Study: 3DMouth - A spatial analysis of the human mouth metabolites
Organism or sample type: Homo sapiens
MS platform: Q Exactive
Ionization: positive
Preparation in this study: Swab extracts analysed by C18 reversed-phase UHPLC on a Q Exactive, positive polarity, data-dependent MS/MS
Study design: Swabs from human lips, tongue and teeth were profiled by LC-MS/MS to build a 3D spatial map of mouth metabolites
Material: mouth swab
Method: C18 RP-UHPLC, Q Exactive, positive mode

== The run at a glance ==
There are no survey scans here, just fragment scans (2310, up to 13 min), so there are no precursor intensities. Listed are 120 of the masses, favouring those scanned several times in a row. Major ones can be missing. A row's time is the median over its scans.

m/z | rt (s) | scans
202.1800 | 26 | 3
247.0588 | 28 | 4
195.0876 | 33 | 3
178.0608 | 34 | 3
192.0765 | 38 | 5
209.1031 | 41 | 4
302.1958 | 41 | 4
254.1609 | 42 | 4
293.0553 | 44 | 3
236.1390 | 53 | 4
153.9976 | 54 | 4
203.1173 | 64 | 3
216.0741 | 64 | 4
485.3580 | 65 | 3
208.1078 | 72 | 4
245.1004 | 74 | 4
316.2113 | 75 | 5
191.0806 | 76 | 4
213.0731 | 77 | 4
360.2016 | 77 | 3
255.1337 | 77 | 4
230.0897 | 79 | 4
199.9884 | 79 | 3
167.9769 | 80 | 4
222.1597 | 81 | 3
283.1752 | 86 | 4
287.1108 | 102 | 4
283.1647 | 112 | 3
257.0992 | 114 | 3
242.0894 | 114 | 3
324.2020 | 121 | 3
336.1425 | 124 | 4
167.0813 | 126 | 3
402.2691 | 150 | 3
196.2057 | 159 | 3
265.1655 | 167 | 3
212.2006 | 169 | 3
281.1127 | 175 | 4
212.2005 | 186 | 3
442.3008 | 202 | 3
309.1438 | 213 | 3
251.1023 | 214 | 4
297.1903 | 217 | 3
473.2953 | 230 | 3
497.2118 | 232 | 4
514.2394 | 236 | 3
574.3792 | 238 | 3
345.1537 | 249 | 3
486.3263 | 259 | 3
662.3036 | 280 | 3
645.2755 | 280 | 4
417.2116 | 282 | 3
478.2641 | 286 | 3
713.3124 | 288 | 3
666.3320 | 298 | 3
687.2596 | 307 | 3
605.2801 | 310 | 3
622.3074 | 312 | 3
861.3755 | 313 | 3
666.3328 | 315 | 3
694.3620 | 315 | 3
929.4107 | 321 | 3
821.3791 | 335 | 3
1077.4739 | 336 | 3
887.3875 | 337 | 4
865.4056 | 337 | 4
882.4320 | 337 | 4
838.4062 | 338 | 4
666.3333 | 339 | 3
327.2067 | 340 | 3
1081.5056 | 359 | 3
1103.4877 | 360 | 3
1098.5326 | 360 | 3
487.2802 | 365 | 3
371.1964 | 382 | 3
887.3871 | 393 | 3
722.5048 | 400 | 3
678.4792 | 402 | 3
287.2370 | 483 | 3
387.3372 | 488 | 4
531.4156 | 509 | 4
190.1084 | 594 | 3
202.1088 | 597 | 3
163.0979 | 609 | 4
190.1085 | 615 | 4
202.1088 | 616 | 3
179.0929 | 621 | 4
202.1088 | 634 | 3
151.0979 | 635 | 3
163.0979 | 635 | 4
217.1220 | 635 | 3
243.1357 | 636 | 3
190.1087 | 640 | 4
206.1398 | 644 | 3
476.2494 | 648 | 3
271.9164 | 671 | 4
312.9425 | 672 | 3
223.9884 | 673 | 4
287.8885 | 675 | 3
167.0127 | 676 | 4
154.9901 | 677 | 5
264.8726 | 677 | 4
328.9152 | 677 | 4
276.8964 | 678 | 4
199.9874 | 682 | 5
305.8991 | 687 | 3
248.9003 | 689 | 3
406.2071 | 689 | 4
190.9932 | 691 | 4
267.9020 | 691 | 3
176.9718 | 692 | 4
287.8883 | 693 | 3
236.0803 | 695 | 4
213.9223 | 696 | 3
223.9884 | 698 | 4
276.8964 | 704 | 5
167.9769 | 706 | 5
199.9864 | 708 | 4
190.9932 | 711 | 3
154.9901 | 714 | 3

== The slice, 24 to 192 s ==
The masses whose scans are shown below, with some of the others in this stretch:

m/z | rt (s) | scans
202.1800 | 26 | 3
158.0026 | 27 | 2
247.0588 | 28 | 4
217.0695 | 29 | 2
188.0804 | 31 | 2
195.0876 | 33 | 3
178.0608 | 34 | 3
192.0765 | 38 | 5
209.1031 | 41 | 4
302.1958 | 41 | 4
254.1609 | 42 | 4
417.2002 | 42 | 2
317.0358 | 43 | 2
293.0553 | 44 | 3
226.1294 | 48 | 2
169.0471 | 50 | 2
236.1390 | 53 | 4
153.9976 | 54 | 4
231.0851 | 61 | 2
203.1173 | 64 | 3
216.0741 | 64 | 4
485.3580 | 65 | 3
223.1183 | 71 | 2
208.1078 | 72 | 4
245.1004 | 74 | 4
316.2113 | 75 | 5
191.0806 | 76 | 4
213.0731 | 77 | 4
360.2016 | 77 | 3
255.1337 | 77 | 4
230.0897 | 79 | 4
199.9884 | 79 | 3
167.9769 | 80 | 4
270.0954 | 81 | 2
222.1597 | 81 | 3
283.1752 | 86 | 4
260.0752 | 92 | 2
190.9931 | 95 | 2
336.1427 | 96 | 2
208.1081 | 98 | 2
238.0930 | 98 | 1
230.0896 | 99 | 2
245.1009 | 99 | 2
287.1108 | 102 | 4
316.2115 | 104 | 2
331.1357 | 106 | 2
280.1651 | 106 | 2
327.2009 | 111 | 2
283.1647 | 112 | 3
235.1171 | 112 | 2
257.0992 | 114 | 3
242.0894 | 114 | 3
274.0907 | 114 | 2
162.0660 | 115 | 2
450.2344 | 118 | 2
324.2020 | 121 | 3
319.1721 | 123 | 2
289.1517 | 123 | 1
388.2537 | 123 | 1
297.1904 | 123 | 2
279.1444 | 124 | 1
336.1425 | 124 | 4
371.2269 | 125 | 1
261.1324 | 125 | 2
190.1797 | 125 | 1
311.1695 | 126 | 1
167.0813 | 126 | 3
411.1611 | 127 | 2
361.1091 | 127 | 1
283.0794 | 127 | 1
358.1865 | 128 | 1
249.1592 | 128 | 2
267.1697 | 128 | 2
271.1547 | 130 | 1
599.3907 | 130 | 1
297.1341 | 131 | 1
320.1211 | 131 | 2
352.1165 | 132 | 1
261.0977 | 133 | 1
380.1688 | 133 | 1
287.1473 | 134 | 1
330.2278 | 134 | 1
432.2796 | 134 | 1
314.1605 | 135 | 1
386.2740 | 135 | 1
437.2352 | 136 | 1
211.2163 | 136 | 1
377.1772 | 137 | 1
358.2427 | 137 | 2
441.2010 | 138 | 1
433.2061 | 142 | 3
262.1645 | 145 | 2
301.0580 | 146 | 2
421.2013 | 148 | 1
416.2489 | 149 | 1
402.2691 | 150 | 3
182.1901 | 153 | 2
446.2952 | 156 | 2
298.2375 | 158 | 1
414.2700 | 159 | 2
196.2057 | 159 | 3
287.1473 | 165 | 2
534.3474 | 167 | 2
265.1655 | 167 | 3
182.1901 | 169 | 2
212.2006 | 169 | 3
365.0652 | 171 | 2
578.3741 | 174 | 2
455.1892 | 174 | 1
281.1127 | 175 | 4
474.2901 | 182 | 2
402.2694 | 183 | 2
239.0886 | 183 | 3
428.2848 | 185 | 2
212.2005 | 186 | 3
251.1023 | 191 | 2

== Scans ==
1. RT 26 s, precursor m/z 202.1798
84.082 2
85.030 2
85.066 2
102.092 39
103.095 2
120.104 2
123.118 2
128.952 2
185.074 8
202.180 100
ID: The ion is C11H24NO2+. Confidence 1.00.
Peaks:
84.082 C5H10N+
85.030 C4H5O2+
85.066 C5H9O+
102.092 C5H12NO+
120.104 C5H14NO2+ (loss of C6H10)
123.118 C9H15+
202.180 C11H24NO2+ precursor
Structure candidates for C11H23NO2 [M+H]+, most likely first:
4-Hydroxy-1-(2-hydroxyethyl)-2,2,6,6-tetramethylpiperidine, CC1(C)CC(O)CC(C)(C)N1CCO: 11%
other: 89%

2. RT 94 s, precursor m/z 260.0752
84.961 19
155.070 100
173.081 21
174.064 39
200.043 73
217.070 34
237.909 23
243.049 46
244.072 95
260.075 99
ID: Likely formula C9H11N5O3 ([M+Na]+, ion C9H11N5NaO3+). This ion alone may not settle the call. Confidence 0.91.
Peaks:
200.043 C8H7N3NaO2+ (loss of CH4N2O)
217.070 C8H10N4NaO2+ (loss of HNCO)
243.049 C9H8N4NaO3+ (loss of NH3)
260.075 C9H11N5NaO3+ precursor

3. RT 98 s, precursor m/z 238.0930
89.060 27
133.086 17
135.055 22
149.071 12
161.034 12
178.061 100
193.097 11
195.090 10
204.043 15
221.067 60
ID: Likely formula C9H11N5O3 ([M+H]+, ion C9H12N5O3+). Confidence 0.98. Likely class: Benzene and substituted derivatives.
Peaks:
89.060 C4H9O2+
135.055 C7H7N2O+
149.071 C8H9N2O+ (loss of CH3N3O2)
161.034 C8H5N2O2+ (loss of CH7N3O)
178.061 C8H8N3O2+ (loss of CH4N2O)
221.067 C9H9N4O3+ (loss of NH3)

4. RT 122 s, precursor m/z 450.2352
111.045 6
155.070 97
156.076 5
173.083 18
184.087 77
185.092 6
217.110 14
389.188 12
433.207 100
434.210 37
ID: [M+NH4]+ of C20H32O10; best candidate, uncertain: 1,4,7,14,17,20-hexaoxacyclohexacosane-8,13,21,26-tetrone, O=C1CCCCC(=O)OCCOCCOC(=O)CCCCC(=O)OCCOCCO1. Confidence 0.55. Likely class: Carboxylic acids and derivatives.
Peaks:
111.045 C6H7O2+
433.207 C20H33O10+ (loss of NH3)
Structure candidates for C20H32O10 [M+NH4]+, most likely first:
1,4,7,14,17,20-hexaoxacyclohexacosane-8,13,21,26-tetrone, O=C1CCCCC(=O)OCCOCCOC(=O)CCCCC(=O)OCCOCCO1: 55%
other: 45%

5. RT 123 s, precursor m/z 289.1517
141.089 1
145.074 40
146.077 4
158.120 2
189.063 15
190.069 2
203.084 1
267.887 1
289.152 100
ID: Ion formula probably C14H22N2NaO3+. Confidence 0.69.
Peaks:
145.074 C7H10N2Na+
189.063 C8H10N2NaO2+
289.152 C14H22N2NaO3+ precursor

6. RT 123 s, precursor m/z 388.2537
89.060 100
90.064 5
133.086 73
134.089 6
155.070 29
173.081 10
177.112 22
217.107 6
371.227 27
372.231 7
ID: [M+NH4]+ of C16H34O9; best candidate, uncertain: Octaethylene glycol, OCCOCCOCCOCCOCCOCCOCCOCCO. Confidence 0.54. Likely class: Organooxygen compounds.
Peaks:
89.060 C4H9O2+
173.081 C8H13O4+
177.112 C8H17O4+
371.227 C16H35O9+ (loss of NH3)
Structure candidates for C16H34O9 [M+NH4]+, most likely first:
Octaethylene glycol, OCCOCCOCCOCCOCCOCCOCCOCCO: 54%
other: 46%

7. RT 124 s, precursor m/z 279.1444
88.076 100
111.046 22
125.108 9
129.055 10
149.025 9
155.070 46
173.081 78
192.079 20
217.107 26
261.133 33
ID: The ion is C12H23O7+. Confidence 1.00.
Peaks:
111.046 C6H7O2+
129.055 C6H9O3+
173.081 C8H13O4+
217.107 C10H17O5+ (loss of C2H6O2)
261.133 C12H21O6+ (loss of H2O)

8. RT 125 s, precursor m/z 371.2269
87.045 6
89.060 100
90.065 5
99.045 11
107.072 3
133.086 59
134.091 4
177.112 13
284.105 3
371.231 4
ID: Elutes with scan 6, and the two masses fit one molecule, C16H34O9, as [M+NH4]+ there and [M+H]+ here. [M+H]+ of C16H34O9: Octaethylene glycol, OCCOCCOCCOCCOCCOCCOCCOCCO. Confidence 0.91. Likely class: Organooxygen compounds.
Peaks:
87.045 C4H7O2+
89.060 C4H9O2+ (*CCOCCO)
99.045 C5H7O2+
177.112 C8H17O4+ (*CCOCCOCCOCCO)
371.231 C16H35O9+ precursor
Structure candidates for C16H34O9 [M+H]+, most likely first:
Octaethylene glycol, OCCOCCOCCOCCOCCOCCOCCOCCO: 91%
other: 9%

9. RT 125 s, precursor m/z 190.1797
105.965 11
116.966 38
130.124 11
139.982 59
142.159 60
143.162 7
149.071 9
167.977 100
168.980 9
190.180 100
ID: Likely formula C10H23NO2 ([M+H]+, ion C10H24NO2+). Some main peaks are unassigned, so the spectrum may be mixed.

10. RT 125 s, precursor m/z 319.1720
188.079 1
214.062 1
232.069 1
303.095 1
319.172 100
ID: The ion is C13H28NaO7+. This ion alone may not settle the call.

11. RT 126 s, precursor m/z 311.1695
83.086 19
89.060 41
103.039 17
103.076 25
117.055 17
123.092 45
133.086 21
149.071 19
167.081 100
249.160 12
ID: Ion formula probably C13H27O8+. Some main peaks are unassigned, so the spectrum may be mixed.

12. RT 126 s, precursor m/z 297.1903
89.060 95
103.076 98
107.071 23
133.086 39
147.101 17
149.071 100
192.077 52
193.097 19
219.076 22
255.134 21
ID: Likely formula C13H28O7 ([M+H]+, ion C13H29O7+). This scan alone may not settle the call. Confidence 0.87.
Peaks:
89.060 C4H9O2+
103.076 C5H11O2+
107.071 C4H11O3+
147.101 C7H15O3+
Structure candidates for C13H28O7 [M+H]+, most likely first:
hexaethylene glycol monomethyl ether, COCCOCCOCCOCCOCCOCCO: 43%
other: 57%

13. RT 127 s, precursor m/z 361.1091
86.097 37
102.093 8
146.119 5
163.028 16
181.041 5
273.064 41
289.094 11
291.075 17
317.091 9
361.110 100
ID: Small ions: 146.119 C7H16NO2+, 102.093 C5H12NO+, 86.097 C5H12N+. Formula: undetermined. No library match.

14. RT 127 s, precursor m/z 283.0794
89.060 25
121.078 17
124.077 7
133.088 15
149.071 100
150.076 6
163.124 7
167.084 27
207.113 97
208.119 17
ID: Small ions: 89.060 C4H9O2+. Formula: undetermined. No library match.

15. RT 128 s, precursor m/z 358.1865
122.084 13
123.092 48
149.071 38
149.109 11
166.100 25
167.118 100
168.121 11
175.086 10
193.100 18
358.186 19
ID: Likely formula C18H23N5O3 ([M+H]+, ion C18H24N5O3+). Confidence 0.87.
Peaks:
123.092 C7H11N2+
149.071 C8H9N2O+
149.109 C9H13N2+
167.118 C9H15N2O+
175.086 C10H11N2O+
193.100 C15H13+
358.186 C18H24N5O3+ precursor

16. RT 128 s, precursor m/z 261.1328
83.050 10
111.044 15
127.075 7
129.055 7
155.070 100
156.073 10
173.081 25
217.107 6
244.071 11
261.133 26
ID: Ion formula probably C12H21O6+. Confidence 0.60.
Peaks:
83.050 C5H7O+
111.044 C6H7O2+
127.075 C7H11O2+
129.055 C6H9O3+
173.081 C8H13O4+ (loss of C4H8O2)
217.107 C10H17O5+ (loss of C2H4O)
261.133 C12H21O6+ precursor
Structure candidates for C12H20O6 [M+H]+, most likely first:
1,4,7,10-tetraoxacyclohexadecane-11,16-dione, O=C1CCCCC(=O)OCCOCCOCCO1: 48%
other: 52%

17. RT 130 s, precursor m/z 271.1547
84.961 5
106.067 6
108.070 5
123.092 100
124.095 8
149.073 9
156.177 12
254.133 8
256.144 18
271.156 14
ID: Ion formula probably C15H19N4O+. Confidence 0.54.
Peaks:
106.067 C7H8N+
123.092 C7H11N2+
149.073 C8H9N2O+
271.156 C15H19N4O+ precursor
Structure candidates for C15H18N4O [M+H]+, most likely first:
1,3-bis(5-amino-2-methylphenyl)urea, Cc1ccc(N)cc1NC(=O)Nc1cc(N)ccc1C: 23%
1,3-bis(3-amino-4-methylphenyl)urea, Cc1ccc(NC(=O)Nc2ccc(C)c(N)c2)cc1N: 7%
other: 70%

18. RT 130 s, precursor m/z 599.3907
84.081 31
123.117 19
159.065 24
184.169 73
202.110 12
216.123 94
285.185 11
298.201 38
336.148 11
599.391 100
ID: Ion formula probably C31H55N2O9+. Confidence 0.67.
Peaks:
84.081 C5H10N+
123.117 C9H15+
159.065 C7H11O4+
184.169 C11H22NO+
216.123 C10H18NO4+
285.185 C19H25O2+
298.201 C16H28NO4+
599.391 C31H55N2O9+ precursor

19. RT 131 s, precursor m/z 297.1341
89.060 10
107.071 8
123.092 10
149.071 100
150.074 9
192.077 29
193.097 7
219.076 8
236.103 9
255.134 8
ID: Ion formula probably C16H17N4O2+. This ion alone may not settle the call. Confidence 0.65.
Peaks:
123.092 C7H11N2+
149.071 C8H9N2O+
192.077 C9H10N3O2+
193.097 C10H13N2O2+

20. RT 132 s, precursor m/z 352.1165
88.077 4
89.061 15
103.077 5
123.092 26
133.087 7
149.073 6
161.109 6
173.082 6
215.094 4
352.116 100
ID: Small ions: 89.061 C4H9O2+, 88.077 C4H10NO+. Formula candidates: C12H22N3O7S+, score 0.19. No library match.

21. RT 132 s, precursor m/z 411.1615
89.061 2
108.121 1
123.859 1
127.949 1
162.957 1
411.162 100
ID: The ion is C18H28NaO9+. This ion alone may not settle the call.

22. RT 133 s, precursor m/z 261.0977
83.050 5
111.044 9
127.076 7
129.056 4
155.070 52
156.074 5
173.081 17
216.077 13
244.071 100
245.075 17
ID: Likely formula C12H12N4O3 ([M+H]+, ion C12H13N4O3+). Confidence 0.72.
Peaks:
83.050 C5H7O+
111.044 C6H7O2+
173.081 C9H9N4+ (loss of C3H4O3)
216.077 C11H10N3O2+ (loss of CH3NO)
244.071 C12H10N3O3+ (loss of NH3)

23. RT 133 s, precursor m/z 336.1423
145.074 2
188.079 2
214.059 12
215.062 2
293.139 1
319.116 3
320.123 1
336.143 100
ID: Likely formula C16H19N5O2 ([M+Na]+, ion C16H19N5NaO2+). Confidence 0.82.
Peaks:
188.079 C8H11N3NaO+
214.059 C9H9N3NaO2+
293.139 C15H18N4NaO+ (loss of HNCO)
319.116 C16H16N4NaO2+ (loss of NH3)
336.143 C16H19N5NaO2+ precursor

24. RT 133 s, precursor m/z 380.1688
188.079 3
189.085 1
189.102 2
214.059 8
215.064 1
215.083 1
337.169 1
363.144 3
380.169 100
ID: Ion formula probably C18H23N5NaO3+. Confidence 0.66.
Peaks:
189.102 C11H13N2O+
214.059 C9H9N3NaO2+
363.144 C18H20N4NaO3+ (loss of NH3)
380.169 C18H23N5NaO3+ precursor

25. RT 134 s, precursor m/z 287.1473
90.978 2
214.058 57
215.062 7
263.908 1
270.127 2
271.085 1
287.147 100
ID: Ion formula probably C13H20N4NaO2+. This ion alone may not settle the call. Confidence 0.77.
Peaks:
214.058 C9H9N3NaO2+ (loss of C4H11N)
287.147 C13H20N4NaO2+ precursor

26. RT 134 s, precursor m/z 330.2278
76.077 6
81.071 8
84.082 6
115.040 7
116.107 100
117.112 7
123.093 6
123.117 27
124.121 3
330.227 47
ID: Likely formula C17H31NO5 ([M+H]+, ion C17H32NO5+). Confidence 0.95. Likely class: Fatty Acyls.
Peaks:
76.077 C3H10NO+
81.071 C6H9+
84.082 C5H10N+
115.040 C5H7O3+
116.107 C6H14NO+
123.117 C9H15+
330.227 C17H32NO5+ precursor
Structure candidates for C17H31NO5 [M+H]+, most likely first:
COCCN1C(C)(C)CC(OC(=O)CCCC(=O)O)CC1(C)C (in silico): 9%
COCCN1C(C)(C)CC(OC(=O)CCC(=O)OC)CC1(C)C (in silico): 6%
other: 85%

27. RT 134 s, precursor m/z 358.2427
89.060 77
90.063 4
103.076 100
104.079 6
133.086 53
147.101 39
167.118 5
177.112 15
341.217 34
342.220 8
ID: [M+NH4]+ of C15H32O8, probably COCCOCCOCCOCCOCCOCCOCCO. Confidence 0.76. Likely class: Organooxygen compounds.
Peaks:
89.060 C4H9O2+
103.076 C5H11O2+ (*CCOCCOC)
147.101 C7H15O3+ (*CCOCCOCCOC)
177.112 C8H17O4+
341.217 C15H33O8+ (loss of NH3)
Structure candidates for C15H32O8 [M+NH4]+, most likely first:
COCCOCCOCCOCCOCCOCCOCCO: 76%
other: 24%

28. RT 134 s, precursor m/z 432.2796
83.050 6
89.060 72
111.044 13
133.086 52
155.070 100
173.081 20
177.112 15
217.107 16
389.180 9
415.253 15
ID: [M+NH4]+ of C18H38O10; best candidate, uncertain: Nonaethylene glycol, OCCOCCOCCOCCOCCOCCOCCOCCOCCO. Confidence 0.59. Likely class: Organooxygen compounds.
Peaks:
83.050 C5H7O+
89.060 C4H9O2+
111.044 C6H7O2+
173.081 C8H13O4+
177.112 C8H17O4+
217.107 C10H17O5+
415.253 C18H39O10+ (loss of NH3)
Structure candidates for C18H38O10 [M+NH4]+, most likely first:
Nonaethylene glycol, OCCOCCOCCOCCOCCOCCOCCOCCOCCO: 59%
other: 41%

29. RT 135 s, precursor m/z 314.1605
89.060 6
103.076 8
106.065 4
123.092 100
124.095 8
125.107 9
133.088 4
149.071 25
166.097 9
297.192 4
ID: Ion formula probably C16H20N5O2+. This scan alone may not settle the call. Confidence 0.71.
Peaks:
103.076 C5H11O2+
123.092 C7H11N2+
125.107 C7H13N2+
149.071 C8H9N2O+
166.097 C8H12N3O+

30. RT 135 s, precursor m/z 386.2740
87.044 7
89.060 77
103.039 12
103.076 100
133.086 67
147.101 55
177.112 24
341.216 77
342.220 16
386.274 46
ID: Ion formula probably C17H40NO8+. Confidence 0.59.
Peaks:
87.044 C4H7O2+
89.060 C4H9O2+
103.039 C4H7O3+
103.076 C5H11O2+
147.101 C7H15O3+
177.112 C8H17O4+
341.216 C15H33O8+ (loss of C2H7N)
386.274 C17H40NO8+ precursor

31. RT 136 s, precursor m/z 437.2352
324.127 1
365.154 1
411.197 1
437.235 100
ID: Elutes with scan 28, and together they fit one molecule, C18H38O10, as [M+NH4]+ there and [M+Na]+ here. So this ion is probably C18H38NaO10+.

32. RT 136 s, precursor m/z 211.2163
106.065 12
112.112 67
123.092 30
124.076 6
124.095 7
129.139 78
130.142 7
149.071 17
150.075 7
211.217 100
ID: Likely formula C13H26N2 ([M+H]+, ion C13H27N2+). Confidence 0.87.
Peaks:
112.112 C7H14N+ (loss of C6H13N)
129.139 C7H17N2+ (loss of C6H10)
211.217 C13H27N2+ precursor

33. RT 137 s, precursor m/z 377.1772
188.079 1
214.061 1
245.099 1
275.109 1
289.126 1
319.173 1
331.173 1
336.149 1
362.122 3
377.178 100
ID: The ion is C15H30NaO9+. This ion alone may not settle the call.

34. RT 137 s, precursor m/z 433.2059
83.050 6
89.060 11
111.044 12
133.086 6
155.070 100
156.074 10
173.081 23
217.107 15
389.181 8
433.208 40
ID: [M+H]+ of C20H32O10; best candidate, uncertain: 1,4,7,14,17,20-hexaoxacyclohexacosane-8,13,21,26-tetrone, O=C1CCCCC(=O)OCCOCCOC(=O)CCCCC(=O)OCCOCCO1. Confidence 0.66. Likely class: Carboxylic acids and derivatives.
Peaks:
83.050 C5H7O+
89.060 C4H9O2+
111.044 C6H7O2+
173.081 C8H13O4+
217.107 C10H17O5+
389.181 C18H29O9+ (loss of C2H4O)
433.208 C20H33O10+ precursor
Structure candidates for C20H32O10 [M+H]+, most likely first:
1,4,7,14,17,20-hexaoxacyclohexacosane-8,13,21,26-tetrone, O=C1CCCCC(=O)OCCOCCOC(=O)CCCCC(=O)OCCOCCO1: 66%
other: 34%

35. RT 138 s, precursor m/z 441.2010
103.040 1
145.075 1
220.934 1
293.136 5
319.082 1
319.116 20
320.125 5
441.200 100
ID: Likely formula C23H26N6O2 ([M+Na]+, ion C23H26N6NaO2+). Confidence 0.88. Likely class: Benzene and substituted derivatives. This ion alone may not settle the call.
Peaks:
293.136 C15H18N4NaO+
319.116 C16H16N4NaO2+
441.200 C23H26N6NaO2+ precursor

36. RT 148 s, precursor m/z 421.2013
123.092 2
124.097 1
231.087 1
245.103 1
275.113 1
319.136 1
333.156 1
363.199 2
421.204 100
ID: Likely formula C17H34O10 ([M+Na]+, ion C17H34NaO10+). This ion alone may not settle the call. Confidence 0.91.
Peaks:
231.087 C10H15O6+
275.113 C10H20NaO7+
421.204 C17H34NaO10+ precursor

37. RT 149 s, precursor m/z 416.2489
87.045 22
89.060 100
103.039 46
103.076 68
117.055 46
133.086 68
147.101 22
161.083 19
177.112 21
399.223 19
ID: Comes out with scan 36, and the two masses fit one molecule, C17H34O10, as [M+Na]+ there and [M+NH4]+ here. [M+NH4]+ of C17H34O10; a weak lead is COC(=O)COCCOCCOCCOCCOCCOCCOCCO or something close to it. Confidence 0.50.
Peaks:
87.045 C4H7O2+
89.060 C4H9O2+
103.039 C4H7O3+
103.076 C5H11O2+
117.055 C5H9O3+
147.101 C7H15O3+
177.112 C8H17O4+
399.223 C17H35O10+ (loss of NH3)

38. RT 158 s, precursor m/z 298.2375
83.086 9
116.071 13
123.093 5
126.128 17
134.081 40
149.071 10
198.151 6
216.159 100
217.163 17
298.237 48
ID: The ion is C17H32NO3+. Confidence 0.97.
Peaks:
83.086 C6H11+
116.071 C5H10NO2+
126.128 C8H16N+
134.081 C5H12NO3+
216.159 C11H22NO3+ (loss of C6H10)
298.237 C17H32NO3+ precursor

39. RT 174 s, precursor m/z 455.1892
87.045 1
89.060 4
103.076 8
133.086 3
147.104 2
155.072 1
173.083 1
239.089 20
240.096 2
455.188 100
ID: The ion is C20H32NaO10+. Confidence 0.92. Likely class: Carboxylic acids and derivatives. This ion alone may not settle the call.
Peaks:
87.045 C4H7O2+
89.060 C4H9O2+
103.076 C5H11O2+
147.104 C7H15O3+
173.083 C8H13O4+
239.089 C10H16NaO5+
455.188 C20H32NaO10+ precursor

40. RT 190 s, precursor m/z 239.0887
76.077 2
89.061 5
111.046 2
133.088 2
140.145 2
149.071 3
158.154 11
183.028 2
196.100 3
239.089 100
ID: The ion is C10H16NaO5+. This ion alone may not settle the call.

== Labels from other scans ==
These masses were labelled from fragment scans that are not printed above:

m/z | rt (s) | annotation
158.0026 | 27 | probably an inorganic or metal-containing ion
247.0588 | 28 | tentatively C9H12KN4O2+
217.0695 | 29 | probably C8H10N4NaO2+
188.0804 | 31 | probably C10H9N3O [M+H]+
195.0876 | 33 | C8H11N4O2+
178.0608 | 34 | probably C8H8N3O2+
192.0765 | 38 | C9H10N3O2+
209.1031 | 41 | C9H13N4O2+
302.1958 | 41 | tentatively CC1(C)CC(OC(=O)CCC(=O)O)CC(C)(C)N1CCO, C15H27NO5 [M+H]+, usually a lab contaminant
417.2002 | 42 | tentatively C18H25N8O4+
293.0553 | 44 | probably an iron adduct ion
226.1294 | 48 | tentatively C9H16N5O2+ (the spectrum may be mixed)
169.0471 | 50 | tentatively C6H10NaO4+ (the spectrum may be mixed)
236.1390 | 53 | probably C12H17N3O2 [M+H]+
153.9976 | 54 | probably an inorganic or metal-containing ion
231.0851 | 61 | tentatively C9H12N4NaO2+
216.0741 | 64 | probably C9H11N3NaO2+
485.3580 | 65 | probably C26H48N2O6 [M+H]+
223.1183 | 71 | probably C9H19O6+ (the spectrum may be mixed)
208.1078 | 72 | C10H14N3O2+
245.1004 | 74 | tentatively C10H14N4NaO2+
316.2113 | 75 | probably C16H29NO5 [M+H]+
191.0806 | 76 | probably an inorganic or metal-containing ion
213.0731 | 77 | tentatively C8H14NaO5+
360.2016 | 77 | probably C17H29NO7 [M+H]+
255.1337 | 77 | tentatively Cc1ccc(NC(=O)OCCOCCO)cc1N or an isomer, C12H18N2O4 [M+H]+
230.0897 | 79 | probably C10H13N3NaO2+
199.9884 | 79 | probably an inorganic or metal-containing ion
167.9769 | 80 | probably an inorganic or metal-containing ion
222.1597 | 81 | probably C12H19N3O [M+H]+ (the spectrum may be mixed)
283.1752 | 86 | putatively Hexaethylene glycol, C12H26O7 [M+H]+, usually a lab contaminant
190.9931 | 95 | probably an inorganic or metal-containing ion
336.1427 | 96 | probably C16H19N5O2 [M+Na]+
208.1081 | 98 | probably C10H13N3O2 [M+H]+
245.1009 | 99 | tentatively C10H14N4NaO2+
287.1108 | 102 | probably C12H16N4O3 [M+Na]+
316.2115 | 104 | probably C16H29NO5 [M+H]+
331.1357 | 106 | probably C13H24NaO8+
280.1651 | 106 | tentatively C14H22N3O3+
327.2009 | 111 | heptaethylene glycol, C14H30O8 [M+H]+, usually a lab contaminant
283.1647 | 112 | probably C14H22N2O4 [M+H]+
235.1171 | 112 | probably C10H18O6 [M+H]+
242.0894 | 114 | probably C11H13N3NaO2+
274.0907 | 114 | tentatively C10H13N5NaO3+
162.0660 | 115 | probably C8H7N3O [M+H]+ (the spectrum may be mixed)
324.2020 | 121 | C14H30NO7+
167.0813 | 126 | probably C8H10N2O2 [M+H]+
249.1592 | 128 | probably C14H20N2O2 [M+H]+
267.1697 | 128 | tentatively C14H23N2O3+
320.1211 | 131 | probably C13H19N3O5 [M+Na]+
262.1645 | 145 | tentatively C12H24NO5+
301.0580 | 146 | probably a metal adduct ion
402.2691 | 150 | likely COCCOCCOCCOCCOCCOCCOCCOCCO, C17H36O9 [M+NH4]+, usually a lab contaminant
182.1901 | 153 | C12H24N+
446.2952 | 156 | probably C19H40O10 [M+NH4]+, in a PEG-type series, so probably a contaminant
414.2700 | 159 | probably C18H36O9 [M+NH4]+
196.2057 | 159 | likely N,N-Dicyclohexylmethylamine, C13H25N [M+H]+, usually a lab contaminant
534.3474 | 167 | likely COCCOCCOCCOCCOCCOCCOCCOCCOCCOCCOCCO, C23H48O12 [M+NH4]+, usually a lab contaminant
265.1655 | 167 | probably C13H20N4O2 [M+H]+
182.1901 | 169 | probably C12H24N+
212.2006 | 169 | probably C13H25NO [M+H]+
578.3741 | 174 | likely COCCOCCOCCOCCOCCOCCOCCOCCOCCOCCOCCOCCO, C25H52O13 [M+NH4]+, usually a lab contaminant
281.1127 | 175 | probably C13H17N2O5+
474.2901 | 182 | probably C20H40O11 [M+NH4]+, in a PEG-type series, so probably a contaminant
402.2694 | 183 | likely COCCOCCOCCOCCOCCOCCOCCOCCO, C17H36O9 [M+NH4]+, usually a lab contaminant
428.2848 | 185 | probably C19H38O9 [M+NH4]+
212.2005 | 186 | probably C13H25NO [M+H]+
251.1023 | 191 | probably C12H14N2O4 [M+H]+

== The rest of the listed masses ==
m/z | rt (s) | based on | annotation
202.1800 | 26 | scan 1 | C11H24NO2+
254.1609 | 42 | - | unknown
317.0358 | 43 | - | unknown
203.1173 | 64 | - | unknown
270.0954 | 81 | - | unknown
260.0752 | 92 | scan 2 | probably C9H11N5O3 [M+Na]+
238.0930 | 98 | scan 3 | probably C9H11N5O3 [M+H]+
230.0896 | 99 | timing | probably [M+Na]+ of the molecule that gives 208.1081 (C10H13N3O2)
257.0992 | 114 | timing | probably [M+Na]+ of the molecule that gives 235.1171 (C10H18O6)
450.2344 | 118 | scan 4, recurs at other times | tentatively 1,4,7,14,17,20-hexaoxacyclohexacosane-8,13,21,26-tetrone, C20H32O10 [M+NH4]+, usually a lab contaminant (perhaps background, or a peak's tail)
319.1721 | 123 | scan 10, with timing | probably [M+Na]+ of the molecule that gives 297.1904 (C13H28O7)
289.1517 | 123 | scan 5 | tentatively C14H22N2NaO3+
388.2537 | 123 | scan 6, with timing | probably [M+NH4]+ of the molecule that gives 371.2269 (Octaethylene glycol), usually a lab contaminant
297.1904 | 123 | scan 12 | probably C13H28O7 [M+H]+
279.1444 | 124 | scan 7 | C12H23O7+
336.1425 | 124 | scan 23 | probably C16H19N5O2 [M+Na]+
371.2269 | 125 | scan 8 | Octaethylene glycol, C16H34O9 [M+H]+, usually a lab contaminant
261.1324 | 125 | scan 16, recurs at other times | tentatively C12H21O6+ (perhaps background, or a peak's tail)
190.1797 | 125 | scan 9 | probably C10H23NO2 [M+H]+ (the spectrum may be mixed)
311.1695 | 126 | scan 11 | tentatively C13H27O8+ (the spectrum may be mixed)
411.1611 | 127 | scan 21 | probably C18H28NaO9+
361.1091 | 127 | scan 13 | unknown
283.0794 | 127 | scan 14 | unknown
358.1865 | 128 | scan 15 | probably C18H23N5O3 [M+H]+
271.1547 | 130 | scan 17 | tentatively C15H19N4O+
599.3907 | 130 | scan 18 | tentatively C31H55N2O9+
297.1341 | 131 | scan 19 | tentatively C16H17N4O2+
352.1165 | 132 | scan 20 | unknown
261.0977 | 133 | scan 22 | probably C12H12N4O3 [M+H]+
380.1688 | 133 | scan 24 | tentatively C18H23N5NaO3+
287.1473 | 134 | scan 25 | tentatively C13H20N4NaO2+
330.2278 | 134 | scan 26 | probably C17H31NO5 [M+H]+
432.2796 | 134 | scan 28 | tentatively Nonaethylene glycol, C18H38O10 [M+NH4]+, usually a lab contaminant
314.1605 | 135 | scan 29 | tentatively C16H20N5O2+
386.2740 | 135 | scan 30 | tentatively C17H40NO8+, in a PEG-type series, so probably a contaminant
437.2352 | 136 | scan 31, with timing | probably [M+Na]+ of the molecule that gives 432.2796 (tentatively Nonaethylene glycol), usually a lab contaminant
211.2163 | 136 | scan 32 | probably C13H26N2 [M+H]+
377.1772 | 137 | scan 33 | probably C15H30NaO9+
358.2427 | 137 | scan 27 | likely COCCOCCOCCOCCOCCOCCOCCO, C15H32O8 [M+NH4]+, usually a lab contaminant
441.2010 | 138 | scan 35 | probably C23H26N6O2 [M+Na]+
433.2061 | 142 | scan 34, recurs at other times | tentatively 1,4,7,14,17,20-hexaoxacyclohexacosane-8,13,21,26-tetrone, C20H32O10 [M+H]+, usually a lab contaminant (perhaps background, or a peak's tail)
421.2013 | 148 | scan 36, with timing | probably [M+Na]+ of the molecule that gives 416.2489 (tentatively COC(=O)COCCOCCOCCOCCOCCOCCOCCO or an isomer), usually a lab contaminant
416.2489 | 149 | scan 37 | tentatively COC(=O)COCCOCCOCCOCCOCCOCCOCCO or an isomer, C17H34O10 [M+NH4]+, usually a lab contaminant
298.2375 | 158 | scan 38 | C17H32NO3+
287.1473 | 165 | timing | probably [M+Na]+ of the molecule that gives 265.1655 (C13H20N4O2)
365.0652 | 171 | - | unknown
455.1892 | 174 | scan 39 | probably C20H32NaO10+
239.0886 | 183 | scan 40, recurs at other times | probably C10H16NaO5+ (perhaps background, or a peak's tail)

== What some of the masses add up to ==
- At 98 s, 2 masses probably come from one molecule, C10H13N3O2: 208.1081 [M+H]+ and 230.0896 [M+Na]+.
- At 112 s, 2 masses probably come from one molecule, C10H18O6: 235.1171 [M+H]+ and 257.0992 [M+Na]+.
- At 123 s, 2 masses probably come from one molecule, C13H28O7: 297.1904 [M+H]+ and 319.1721 [M+Na]+.
- At 125 s, 2 masses probably come from one molecule, Octaethylene glycol (C16H34O9), usually a lab contaminant: 371.2269 [M+H]+ and 388.2537 [M+NH4]+.
- At 134 s, 2 masses probably come from one molecule, tentatively Nonaethylene glycol (C18H38O10), usually a lab contaminant: 432.2796 [M+NH4]+ and 437.2352 [M+Na]+.
- At 149 s, 2 masses probably come from one molecule, tentatively COC(=O)COCCOCCOCCOCCOCCOCCOCCO or an isomer (C17H34O10), usually a lab contaminant: 416.2489 [M+NH4]+ and 421.2013 [M+Na]+.
- At 167 s, 2 masses probably come from one molecule, C13H20N4O2: 265.1655 [M+H]+ and 287.1473 [M+Na]+.